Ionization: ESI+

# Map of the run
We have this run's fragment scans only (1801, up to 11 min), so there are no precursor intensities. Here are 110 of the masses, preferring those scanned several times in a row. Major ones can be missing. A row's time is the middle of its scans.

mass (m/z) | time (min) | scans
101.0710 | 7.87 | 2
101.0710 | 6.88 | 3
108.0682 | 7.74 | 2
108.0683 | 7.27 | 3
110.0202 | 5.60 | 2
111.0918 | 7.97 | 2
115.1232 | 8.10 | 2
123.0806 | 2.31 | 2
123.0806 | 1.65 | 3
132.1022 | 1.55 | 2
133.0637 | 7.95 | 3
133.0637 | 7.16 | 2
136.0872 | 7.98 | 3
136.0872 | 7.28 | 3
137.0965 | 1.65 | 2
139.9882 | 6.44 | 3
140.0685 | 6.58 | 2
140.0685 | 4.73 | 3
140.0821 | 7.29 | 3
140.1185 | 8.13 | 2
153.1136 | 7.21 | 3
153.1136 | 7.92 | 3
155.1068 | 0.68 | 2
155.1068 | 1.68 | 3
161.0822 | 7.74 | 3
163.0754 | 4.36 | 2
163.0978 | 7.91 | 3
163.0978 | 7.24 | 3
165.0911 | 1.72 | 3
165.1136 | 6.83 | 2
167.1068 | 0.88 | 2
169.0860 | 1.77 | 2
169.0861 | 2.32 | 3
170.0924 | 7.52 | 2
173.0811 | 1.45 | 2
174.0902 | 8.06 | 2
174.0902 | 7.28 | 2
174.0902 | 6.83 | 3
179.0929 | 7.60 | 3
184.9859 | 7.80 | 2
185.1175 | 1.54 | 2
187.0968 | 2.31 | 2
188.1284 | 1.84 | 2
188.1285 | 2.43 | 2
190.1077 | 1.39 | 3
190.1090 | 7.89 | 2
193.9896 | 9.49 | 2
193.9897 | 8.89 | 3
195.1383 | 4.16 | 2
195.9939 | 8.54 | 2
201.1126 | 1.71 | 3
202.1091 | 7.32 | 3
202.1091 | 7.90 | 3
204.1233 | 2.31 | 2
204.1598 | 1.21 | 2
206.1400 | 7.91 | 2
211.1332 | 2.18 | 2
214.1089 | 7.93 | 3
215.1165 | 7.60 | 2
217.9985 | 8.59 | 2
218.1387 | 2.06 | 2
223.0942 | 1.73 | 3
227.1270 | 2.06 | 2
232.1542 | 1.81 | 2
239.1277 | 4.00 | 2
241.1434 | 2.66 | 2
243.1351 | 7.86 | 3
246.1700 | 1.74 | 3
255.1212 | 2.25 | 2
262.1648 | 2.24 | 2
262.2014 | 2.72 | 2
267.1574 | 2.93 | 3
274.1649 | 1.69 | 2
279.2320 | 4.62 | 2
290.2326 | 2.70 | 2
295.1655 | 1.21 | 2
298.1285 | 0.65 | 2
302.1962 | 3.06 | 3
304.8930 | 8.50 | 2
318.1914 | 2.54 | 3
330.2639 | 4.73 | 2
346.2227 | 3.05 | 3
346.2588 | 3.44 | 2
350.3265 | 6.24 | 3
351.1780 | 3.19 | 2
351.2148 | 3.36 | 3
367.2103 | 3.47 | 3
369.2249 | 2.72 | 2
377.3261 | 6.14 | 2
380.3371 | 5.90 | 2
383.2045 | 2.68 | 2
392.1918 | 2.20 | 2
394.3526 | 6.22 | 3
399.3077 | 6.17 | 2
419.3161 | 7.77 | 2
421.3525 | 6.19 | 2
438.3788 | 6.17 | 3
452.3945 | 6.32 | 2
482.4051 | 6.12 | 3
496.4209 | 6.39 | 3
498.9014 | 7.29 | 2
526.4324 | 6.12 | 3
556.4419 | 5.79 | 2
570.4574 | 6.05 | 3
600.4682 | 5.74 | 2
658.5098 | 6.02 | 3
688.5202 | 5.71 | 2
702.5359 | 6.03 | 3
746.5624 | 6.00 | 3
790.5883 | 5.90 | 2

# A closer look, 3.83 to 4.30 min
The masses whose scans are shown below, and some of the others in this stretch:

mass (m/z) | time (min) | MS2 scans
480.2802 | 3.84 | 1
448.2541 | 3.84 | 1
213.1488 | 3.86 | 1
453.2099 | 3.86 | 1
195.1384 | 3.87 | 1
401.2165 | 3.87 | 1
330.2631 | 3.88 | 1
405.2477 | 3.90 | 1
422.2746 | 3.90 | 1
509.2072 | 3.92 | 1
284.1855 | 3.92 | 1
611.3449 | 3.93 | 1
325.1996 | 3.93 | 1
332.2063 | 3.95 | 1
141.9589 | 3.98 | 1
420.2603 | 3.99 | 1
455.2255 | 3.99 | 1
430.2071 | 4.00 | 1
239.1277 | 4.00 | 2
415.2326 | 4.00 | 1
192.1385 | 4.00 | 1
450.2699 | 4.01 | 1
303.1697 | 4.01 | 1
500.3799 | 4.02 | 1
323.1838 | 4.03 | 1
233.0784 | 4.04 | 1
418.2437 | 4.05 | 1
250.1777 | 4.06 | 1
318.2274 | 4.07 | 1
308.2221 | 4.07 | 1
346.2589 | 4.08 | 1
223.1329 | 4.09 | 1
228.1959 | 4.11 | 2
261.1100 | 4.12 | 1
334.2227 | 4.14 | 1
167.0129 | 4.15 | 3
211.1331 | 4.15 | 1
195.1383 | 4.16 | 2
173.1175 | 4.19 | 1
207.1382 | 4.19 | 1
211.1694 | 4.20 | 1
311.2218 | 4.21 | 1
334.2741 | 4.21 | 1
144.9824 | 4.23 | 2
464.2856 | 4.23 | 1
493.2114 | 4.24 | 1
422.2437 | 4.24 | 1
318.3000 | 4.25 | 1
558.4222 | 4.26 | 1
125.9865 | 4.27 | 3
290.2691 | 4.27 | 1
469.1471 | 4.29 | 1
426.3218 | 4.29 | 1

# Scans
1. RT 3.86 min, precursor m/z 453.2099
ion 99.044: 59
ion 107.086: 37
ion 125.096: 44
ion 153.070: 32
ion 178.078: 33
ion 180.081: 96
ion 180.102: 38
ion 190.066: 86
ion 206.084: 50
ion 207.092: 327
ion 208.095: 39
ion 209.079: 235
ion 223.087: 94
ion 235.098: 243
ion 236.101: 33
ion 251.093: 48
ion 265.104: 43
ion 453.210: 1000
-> Composition C21H34NaO9+; not identified further. This scan alone may not settle the call.

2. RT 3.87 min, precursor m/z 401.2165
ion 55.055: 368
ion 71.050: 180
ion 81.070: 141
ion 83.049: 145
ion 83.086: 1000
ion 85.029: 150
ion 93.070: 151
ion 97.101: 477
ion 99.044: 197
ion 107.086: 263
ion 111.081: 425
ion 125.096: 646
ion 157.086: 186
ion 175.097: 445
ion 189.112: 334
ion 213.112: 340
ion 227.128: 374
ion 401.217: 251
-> Best ion formula, uncertain: C20H33O8+. (p = 0.70).
Annotated peaks:
- m/z 55.055 C4H7+
- m/z 71.050 C4H7O+
- m/z 81.070 C6H9+
- m/z 83.049 C5H7O+
- m/z 83.086 C6H11+
- m/z 85.029 C4H5O2+
- m/z 93.070 C7H9+
- m/z 97.101 C7H13+
- m/z 99.044 C5H7O2+
- m/z 107.086 C8H11+
- m/z 111.081 C7H11O+
- m/z 125.096 C8H13O+
- m/z 157.086 C8H13O3+
- m/z 175.097 C8H15O4+
- m/z 189.112 C9H17O4+
- m/z 213.112 C11H17O4+
- m/z 227.128 C12H19O4+
- m/z 401.217 C20H33O8+ precursor

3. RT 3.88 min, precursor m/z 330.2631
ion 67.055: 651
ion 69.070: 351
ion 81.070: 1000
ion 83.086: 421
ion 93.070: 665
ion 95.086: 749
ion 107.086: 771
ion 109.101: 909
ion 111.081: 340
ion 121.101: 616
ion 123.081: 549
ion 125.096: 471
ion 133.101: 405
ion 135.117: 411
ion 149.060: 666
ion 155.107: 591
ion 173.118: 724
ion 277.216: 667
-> Likely formula C18H32O4 ([M+NH4]+, ion C18H36NO4+). (p = 0.87).
Annotated peaks:
- m/z 67.055 C5H7+
- m/z 69.070 C5H9+
- m/z 81.070 C6H9+
- m/z 83.086 C6H11+
- m/z 93.070 C7H9+
- m/z 95.086 C7H11+
- m/z 107.086 C8H11+
- m/z 109.101 C8H13+
- m/z 111.081 C7H11O+
- m/z 121.101 C9H13+
- m/z 123.081 C8H11O+
- m/z 125.096 C8H13O+
- m/z 133.101 C10H13+
- m/z 135.117 C10H15+
- m/z 149.060 C9H9O2+
- m/z 155.107 C9H15O2+
- m/z 173.118 C9H17O3+
- m/z 277.216 C18H29O2+ (2 H2O + NH3 lost)

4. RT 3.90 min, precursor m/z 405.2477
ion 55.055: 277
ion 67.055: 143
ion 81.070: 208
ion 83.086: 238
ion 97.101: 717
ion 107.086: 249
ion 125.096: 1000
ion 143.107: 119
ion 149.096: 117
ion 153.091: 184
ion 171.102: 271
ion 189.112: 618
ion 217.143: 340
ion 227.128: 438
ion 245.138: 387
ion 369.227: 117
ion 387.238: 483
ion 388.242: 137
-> Best ion formula, uncertain: C20H37O8+.
Annotated peaks:
- m/z 55.055 C4H7+
- m/z 67.055 C5H7+
- m/z 81.070 C6H9+
- m/z 83.086 C6H11+
- m/z 97.101 C7H13+
- m/z 107.086 C8H11+
- m/z 125.096 C8H13O+
- m/z 143.107 C8H15O2+
- m/z 149.096 C10H13O+
- m/z 153.091 C9H13O2+
- m/z 171.102 C9H15O3+
- m/z 189.112 C9H17O4+
- m/z 217.143 C11H21O4+
- m/z 227.128 C12H19O4+
- m/z 245.138 C12H21O5+
- m/z 369.227 C20H33O6+ (2 H2O lost)
- m/z 387.238 C20H35O7+ (H2O lost)

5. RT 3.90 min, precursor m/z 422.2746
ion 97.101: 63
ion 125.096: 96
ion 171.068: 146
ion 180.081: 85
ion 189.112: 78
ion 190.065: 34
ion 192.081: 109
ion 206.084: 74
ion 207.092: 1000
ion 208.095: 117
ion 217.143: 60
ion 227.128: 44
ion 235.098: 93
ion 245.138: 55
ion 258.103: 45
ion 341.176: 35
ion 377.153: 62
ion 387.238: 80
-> Composition C20H40NO8+; not identified further. This scan alone may not settle the call. Much of the strong signal is not assigned to this ion.

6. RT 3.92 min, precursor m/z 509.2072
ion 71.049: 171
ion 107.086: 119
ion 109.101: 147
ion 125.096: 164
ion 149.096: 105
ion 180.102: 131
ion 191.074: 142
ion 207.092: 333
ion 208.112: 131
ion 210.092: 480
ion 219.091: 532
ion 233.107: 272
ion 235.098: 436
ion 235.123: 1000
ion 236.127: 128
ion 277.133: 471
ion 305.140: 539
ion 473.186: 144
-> Losses from the precursor: 2 H2O to 473.186. Fragments with one fitting formula: 149.096 C10H13O+, 125.096 C8H13O+, 109.101 C8H13+, 107.086 C8H11+, 71.049 C4H7O+. No confident formula. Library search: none.

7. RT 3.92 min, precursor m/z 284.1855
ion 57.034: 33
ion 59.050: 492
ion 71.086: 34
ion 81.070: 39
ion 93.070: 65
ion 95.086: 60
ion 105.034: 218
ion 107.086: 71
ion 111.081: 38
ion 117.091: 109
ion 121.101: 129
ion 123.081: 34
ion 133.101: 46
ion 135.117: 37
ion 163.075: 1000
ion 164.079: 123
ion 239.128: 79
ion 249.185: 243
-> Likely formula C15H22O4 ([M+NH4]+, ion C15H26NO4+). Much of the strong signal is not assigned to this ion.

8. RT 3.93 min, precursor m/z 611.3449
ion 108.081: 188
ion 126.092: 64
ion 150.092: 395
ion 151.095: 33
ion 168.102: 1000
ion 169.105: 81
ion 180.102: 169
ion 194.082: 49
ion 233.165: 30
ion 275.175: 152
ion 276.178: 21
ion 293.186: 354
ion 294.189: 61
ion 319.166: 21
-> Best ion formula, uncertain: C33H47N4O7+. (p = 0.85). Class: Tetrapyrroles and derivatives.
Annotated peaks:
- m/z 108.081 C7H10N+
- m/z 126.092 C7H12NO+
- m/z 150.092 C9H12NO+
- m/z 168.102 C9H14NO2+
- m/z 180.102 C10H14NO2+
- m/z 194.082 C10H12NO3+
- m/z 275.175 C16H23N2O2+
- m/z 293.186 C16H25N2O3+

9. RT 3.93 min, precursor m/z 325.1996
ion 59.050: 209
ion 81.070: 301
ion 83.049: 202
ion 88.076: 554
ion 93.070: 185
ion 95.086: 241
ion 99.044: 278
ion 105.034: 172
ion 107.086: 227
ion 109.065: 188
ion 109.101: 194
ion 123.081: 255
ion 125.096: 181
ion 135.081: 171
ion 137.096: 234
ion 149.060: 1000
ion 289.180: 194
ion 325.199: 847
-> Likely formula C16H30O5 ([M+Na]+, ion C16H30NaO5+). This ion alone may not settle the call. (p = 0.75).
Annotated peaks:
- m/z 59.050 C3H7O+
- m/z 81.070 C6H9+
- m/z 83.049 C5H7O+
- m/z 93.070 C7H9+
- m/z 95.086 C7H11+
- m/z 99.044 C5H7O2+
- m/z 105.034 C7H5O+
- m/z 107.086 C8H11+
- m/z 109.065 C7H9O+
- m/z 109.101 C8H13+
- m/z 123.081 C8H11O+
- m/z 125.096 C8H13O+
- m/z 135.081 C9H11O+
- m/z 137.096 C9H13O+
- m/z 149.060 C9H9O2+
- m/z 325.199 C16H30NaO5+ precursor

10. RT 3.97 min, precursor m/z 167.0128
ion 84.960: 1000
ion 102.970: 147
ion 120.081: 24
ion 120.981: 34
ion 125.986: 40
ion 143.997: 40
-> Reads as inorganic or metal-containing ion. (p = 0.80)

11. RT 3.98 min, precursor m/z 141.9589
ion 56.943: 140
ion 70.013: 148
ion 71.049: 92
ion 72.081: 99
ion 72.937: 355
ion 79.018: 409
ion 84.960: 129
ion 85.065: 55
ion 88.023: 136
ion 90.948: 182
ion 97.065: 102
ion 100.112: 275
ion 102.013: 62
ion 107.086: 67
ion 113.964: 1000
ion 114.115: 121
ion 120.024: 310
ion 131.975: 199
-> Probably not a sample metabolite as such: iron adduct ion, FeC3H4NO2+. (p = 0.97)

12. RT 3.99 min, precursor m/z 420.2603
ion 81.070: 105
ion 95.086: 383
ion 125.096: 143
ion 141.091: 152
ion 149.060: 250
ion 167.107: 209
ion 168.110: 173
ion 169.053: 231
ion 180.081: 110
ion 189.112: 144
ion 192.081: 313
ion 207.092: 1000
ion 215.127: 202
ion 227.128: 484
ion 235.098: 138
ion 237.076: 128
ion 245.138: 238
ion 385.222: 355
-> Best ion formula, uncertain: C20H38NO8+. This scan alone may not settle the call. (p = 0.71).
Annotated peaks:
- m/z 81.070 C6H9+
- m/z 95.086 C7H11+
- m/z 125.096 C8H13O+
- m/z 141.091 C8H13O2+
- m/z 149.060 C9H9O2+
- m/z 167.107 C10H15O2+
- m/z 169.053 C11H7NO+•
- m/z 180.081 C13H10N+
- m/z 189.112 C9H17O4+
- m/z 192.081 C14H10N+
- m/z 215.127 C11H19O4+
- m/z 227.128 C12H19O4+
- m/z 245.138 C12H21O5+
- m/z 385.222 C20H33O7+ (H2O + NH3 lost)

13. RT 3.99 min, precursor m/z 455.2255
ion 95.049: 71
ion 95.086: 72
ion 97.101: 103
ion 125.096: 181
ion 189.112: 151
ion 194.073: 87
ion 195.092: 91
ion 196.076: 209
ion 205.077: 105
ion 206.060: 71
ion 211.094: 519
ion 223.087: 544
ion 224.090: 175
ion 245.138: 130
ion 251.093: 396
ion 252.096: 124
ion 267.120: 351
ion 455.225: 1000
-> Best ion formula, uncertain: C21H36NaO9+. This scan alone may not settle the call.

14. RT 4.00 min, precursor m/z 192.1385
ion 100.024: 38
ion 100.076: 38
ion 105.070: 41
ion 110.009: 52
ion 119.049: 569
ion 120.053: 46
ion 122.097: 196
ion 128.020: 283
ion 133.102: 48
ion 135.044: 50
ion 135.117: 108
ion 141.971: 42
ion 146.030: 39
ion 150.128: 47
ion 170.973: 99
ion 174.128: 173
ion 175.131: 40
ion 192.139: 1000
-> Likely formula C12H17NO ([M+H]+, ion C12H18NO+). (p = 0.75).
Possible structures for C12H17NO [M+H]+ (probability):
- DEET, CCN(CC)C(=O)c1cccc(C)c1: 0.28
- N,N-diethyl-4-methylbenzamide, CCN(CC)C(=O)c1ccc(C)cc1: 0.08
- none of these: 0.64
Annotated peaks:
- m/z 100.076 C5H10NO+ (C7H8 lost)
- m/z 105.070 C8H9+ (C4H9NO lost)
- m/z 119.049 C8H7O+ (C4H11N lost)
- m/z 122.097 C8H12N+ (C4H6O lost)
- m/z 133.102 C10H13+ (C2H5NO lost)
- m/z 135.117 C10H15+ (C2H3NO lost)
- m/z 150.128 C10H16N+ (C2H2O lost)
- m/z 174.128 C12H16N+ (H2O lost)
- m/z 192.139 C12H18NO+ precursor

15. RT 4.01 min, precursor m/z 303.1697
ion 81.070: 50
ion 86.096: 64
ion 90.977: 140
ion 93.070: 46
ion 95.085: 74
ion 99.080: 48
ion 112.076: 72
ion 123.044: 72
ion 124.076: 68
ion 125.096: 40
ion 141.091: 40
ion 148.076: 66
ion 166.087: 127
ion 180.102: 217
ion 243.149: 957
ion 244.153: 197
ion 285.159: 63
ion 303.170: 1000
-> [M+H]+ of C17H22N2O3; a weak lead is CCC1=C(C)C(=O)NC1=Cc1[nH]c(C)c(CCC(=O)O)c1C or something close to it. (p = 0.51). Class: Tetrapyrroles and derivatives.
Possible structures for C17H22N2O3 [M+H]+ (probability):
- CCC1=C(C)C(=O)NC1=Cc1[nH]c(C)c(CCC(=O)O)c1C: 0.28
- CCC1=C(CC)C(=Cc2[nH]cc(CCC(=O)O)c2C)NC1=O: 0.05
- CCC1=C(C)C(=O)NC1=Cc1cc(C)c(CCCC(=O)O)[nH]1: 0.04
- none of these: 0.63
Annotated peaks:
- m/z 81.070 C6H9+
- m/z 86.096 C5H12N+
- m/z 93.070 C7H9+
- m/z 95.085 C7H11+
- m/z 99.080 C6H11O+
- m/z 112.076 C6H10NO+
- m/z 123.044 C7H7O2+
- m/z 124.076 C7H10NO+
- m/z 125.096 C8H13O+
- m/z 141.091 C8H13O2+
- m/z 148.076 C9H10NO+
- m/z 166.087 C9H12NO2+
- m/z 180.102 C10H14NO2+
- m/z 243.149 C15H19N2O+ (C2H4O2 lost)
- m/z 285.159 C17H21N2O2+ (H2O lost)
- m/z 303.170 C17H23N2O3+ precursor

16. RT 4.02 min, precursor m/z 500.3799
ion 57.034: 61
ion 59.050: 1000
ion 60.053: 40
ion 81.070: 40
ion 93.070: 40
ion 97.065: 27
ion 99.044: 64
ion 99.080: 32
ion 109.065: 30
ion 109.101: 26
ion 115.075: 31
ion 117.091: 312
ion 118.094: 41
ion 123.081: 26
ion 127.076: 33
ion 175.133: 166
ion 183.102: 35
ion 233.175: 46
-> Tentatively PPG (8), CC(O)COC(C)COC(C)COC(C)COC(C)COC(C)COC(C)COC(C)CO (C24H50O9, [M+NH4]+). (p = 0.57).
Possible structures for C24H50O9 [M+NH4]+ (probability):
- PPG (8), CC(O)COC(C)COC(C)COC(C)COC(C)COC(C)COC(C)COC(C)CO: 0.57
- CC(O)COC(C)COC(C)COC(C)COCC(C)OCC(C)OCC(C)OCC(C)O: 0.08
- none of these: 0.35
Annotated peaks:
- m/z 57.034 C3H5O+
- m/z 59.050 C3H7O+
- m/z 93.070 C7H9+
- m/z 99.044 C5H7O2+
- m/z 117.091 C6H13O2+
- m/z 175.133 C9H19O3+
- m/z 233.175 C12H25O4+

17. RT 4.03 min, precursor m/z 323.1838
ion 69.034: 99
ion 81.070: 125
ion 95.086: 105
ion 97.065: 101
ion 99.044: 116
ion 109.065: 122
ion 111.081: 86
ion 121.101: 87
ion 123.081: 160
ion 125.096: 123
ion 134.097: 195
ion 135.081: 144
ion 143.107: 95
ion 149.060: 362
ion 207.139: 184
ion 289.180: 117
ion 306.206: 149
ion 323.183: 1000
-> Best ion formula, uncertain: C16H28NaO5+. This ion alone may not settle the call. (p = 0.56).
Annotated peaks:
- m/z 69.034 C4H5O+
- m/z 81.070 C6H9+
- m/z 95.086 C7H11+
- m/z 97.065 C6H9O+
- m/z 99.044 C5H7O2+
- m/z 109.065 C7H9O+
- m/z 111.081 C7H11O+
- m/z 121.101 C9H13+
- m/z 123.081 C8H11O+
- m/z 125.096 C8H13O+
- m/z 135.081 C9H11O+
- m/z 143.107 C8H15O2+
- m/z 149.060 C9H9O2+
- m/z 207.139 C13H19O2+
- m/z 323.183 C16H28NaO5+ precursor

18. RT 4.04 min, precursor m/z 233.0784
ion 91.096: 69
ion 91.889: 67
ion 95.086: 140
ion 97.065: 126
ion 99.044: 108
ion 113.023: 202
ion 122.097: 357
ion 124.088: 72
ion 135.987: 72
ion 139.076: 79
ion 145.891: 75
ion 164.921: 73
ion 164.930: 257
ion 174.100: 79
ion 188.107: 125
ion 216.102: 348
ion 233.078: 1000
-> Composition C11H14NaO4+; not identified further. This ion alone may not settle the call.

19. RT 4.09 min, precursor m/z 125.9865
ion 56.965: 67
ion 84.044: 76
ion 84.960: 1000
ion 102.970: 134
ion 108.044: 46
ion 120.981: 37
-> Probably not a sample metabolite as such: calcium adduct ion, CaC3H4NO2+. (p = 0.65)

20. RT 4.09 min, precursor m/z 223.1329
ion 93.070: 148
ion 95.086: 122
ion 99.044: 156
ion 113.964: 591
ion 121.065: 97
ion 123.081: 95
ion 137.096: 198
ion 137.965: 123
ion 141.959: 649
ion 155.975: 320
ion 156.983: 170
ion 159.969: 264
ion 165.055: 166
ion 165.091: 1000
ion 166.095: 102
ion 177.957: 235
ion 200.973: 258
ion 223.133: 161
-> Composition C13H19O3+; not identified further. This scan alone may not settle the call. Much of the strong signal is not assigned to this ion.

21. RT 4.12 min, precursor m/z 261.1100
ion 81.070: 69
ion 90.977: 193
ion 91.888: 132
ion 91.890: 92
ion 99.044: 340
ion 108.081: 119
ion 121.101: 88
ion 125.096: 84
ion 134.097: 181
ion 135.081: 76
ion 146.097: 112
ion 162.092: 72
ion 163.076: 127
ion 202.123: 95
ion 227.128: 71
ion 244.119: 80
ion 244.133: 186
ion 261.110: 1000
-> Composition C13H18NaO4+; not identified further. This ion alone may not settle the call.

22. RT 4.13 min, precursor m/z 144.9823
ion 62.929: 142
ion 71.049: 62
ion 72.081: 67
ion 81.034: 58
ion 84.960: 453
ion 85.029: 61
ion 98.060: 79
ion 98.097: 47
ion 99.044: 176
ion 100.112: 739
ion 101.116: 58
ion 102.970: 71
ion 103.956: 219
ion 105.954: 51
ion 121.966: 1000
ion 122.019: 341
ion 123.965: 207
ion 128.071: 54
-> Reads as inorganic or metal-containing ion. This scan alone may not settle the call. (p = 0.78)

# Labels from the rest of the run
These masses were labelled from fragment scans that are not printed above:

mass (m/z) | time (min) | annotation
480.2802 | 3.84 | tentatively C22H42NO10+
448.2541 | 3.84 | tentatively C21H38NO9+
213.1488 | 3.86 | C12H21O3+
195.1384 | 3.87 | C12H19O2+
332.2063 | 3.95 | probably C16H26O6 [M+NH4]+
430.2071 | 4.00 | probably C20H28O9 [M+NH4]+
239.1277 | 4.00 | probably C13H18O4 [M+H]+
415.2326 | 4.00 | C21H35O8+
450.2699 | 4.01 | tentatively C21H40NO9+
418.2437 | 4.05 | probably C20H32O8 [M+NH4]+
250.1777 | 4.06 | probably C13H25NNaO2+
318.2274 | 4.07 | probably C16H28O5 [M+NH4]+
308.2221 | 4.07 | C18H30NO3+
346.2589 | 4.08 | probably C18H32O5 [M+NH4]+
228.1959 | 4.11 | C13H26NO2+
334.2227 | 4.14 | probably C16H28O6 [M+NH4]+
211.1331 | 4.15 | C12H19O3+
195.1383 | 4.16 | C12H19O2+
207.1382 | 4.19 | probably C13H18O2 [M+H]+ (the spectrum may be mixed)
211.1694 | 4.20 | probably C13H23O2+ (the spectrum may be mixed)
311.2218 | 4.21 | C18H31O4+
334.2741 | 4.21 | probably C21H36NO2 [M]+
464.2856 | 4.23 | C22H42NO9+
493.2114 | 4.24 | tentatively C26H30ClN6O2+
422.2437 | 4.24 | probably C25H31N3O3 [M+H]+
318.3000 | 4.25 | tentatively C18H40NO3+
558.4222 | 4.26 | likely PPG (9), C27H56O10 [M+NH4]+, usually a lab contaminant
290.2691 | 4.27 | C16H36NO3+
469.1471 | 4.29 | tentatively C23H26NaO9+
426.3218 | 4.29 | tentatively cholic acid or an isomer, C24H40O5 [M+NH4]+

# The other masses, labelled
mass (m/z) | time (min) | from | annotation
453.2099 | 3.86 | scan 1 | probably C21H34NaO9+
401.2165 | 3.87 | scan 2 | tentatively C20H33O8+
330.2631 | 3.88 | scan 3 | probably C18H32O4 [M+NH4]+
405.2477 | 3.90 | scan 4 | tentatively C20H37O8+
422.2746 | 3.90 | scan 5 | probably C20H40NO8+ (the spectrum may be mixed)
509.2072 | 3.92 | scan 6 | unknown
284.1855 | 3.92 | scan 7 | probably C15H22O4 [M+NH4]+ (the spectrum may be mixed)
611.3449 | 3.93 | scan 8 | tentatively C33H47N4O7+
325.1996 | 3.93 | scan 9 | probably C16H30O5 [M+Na]+
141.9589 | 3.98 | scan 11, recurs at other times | probably an iron adduct ion (perhaps background, or a peak's tail)
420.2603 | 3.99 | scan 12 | tentatively C20H38NO8+
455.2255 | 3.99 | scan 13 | tentatively C21H36NaO9+
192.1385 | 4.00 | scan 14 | probably C12H17NO [M+H]+
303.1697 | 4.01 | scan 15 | tentatively CCC1=C(C)C(=O)NC1=Cc1[nH]c(C)c(CCC(=O)O)c1C or an isomer, C17H22N2O3 [M+H]+
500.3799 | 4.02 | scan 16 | tentatively PPG (8), C24H50O9 [M+NH4]+, usually a lab contaminant
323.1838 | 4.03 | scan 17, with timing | probably [M+Na]+ of the molecule that gives 318.2274 (C16H28O5)
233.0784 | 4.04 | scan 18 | probably C11H14NaO4+
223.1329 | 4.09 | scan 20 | probably C13H19O3+ (the spectrum may be mixed)
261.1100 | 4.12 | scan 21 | probably C13H18NaO4+
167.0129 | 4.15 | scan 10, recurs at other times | probably an inorganic or metal-containing ion (perhaps background, or a peak's tail)
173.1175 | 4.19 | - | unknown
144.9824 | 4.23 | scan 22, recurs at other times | probably an inorganic or metal-containing ion (perhaps background, or a peak's tail)
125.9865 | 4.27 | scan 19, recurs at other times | probably a calcium adduct ion (perhaps background, or a peak's tail)

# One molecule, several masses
- At 4.07 min, 2 masses probably come from one molecule, C16H28O5: 318.2274 [M+NH4]+ and 323.1838 [M+Na]+.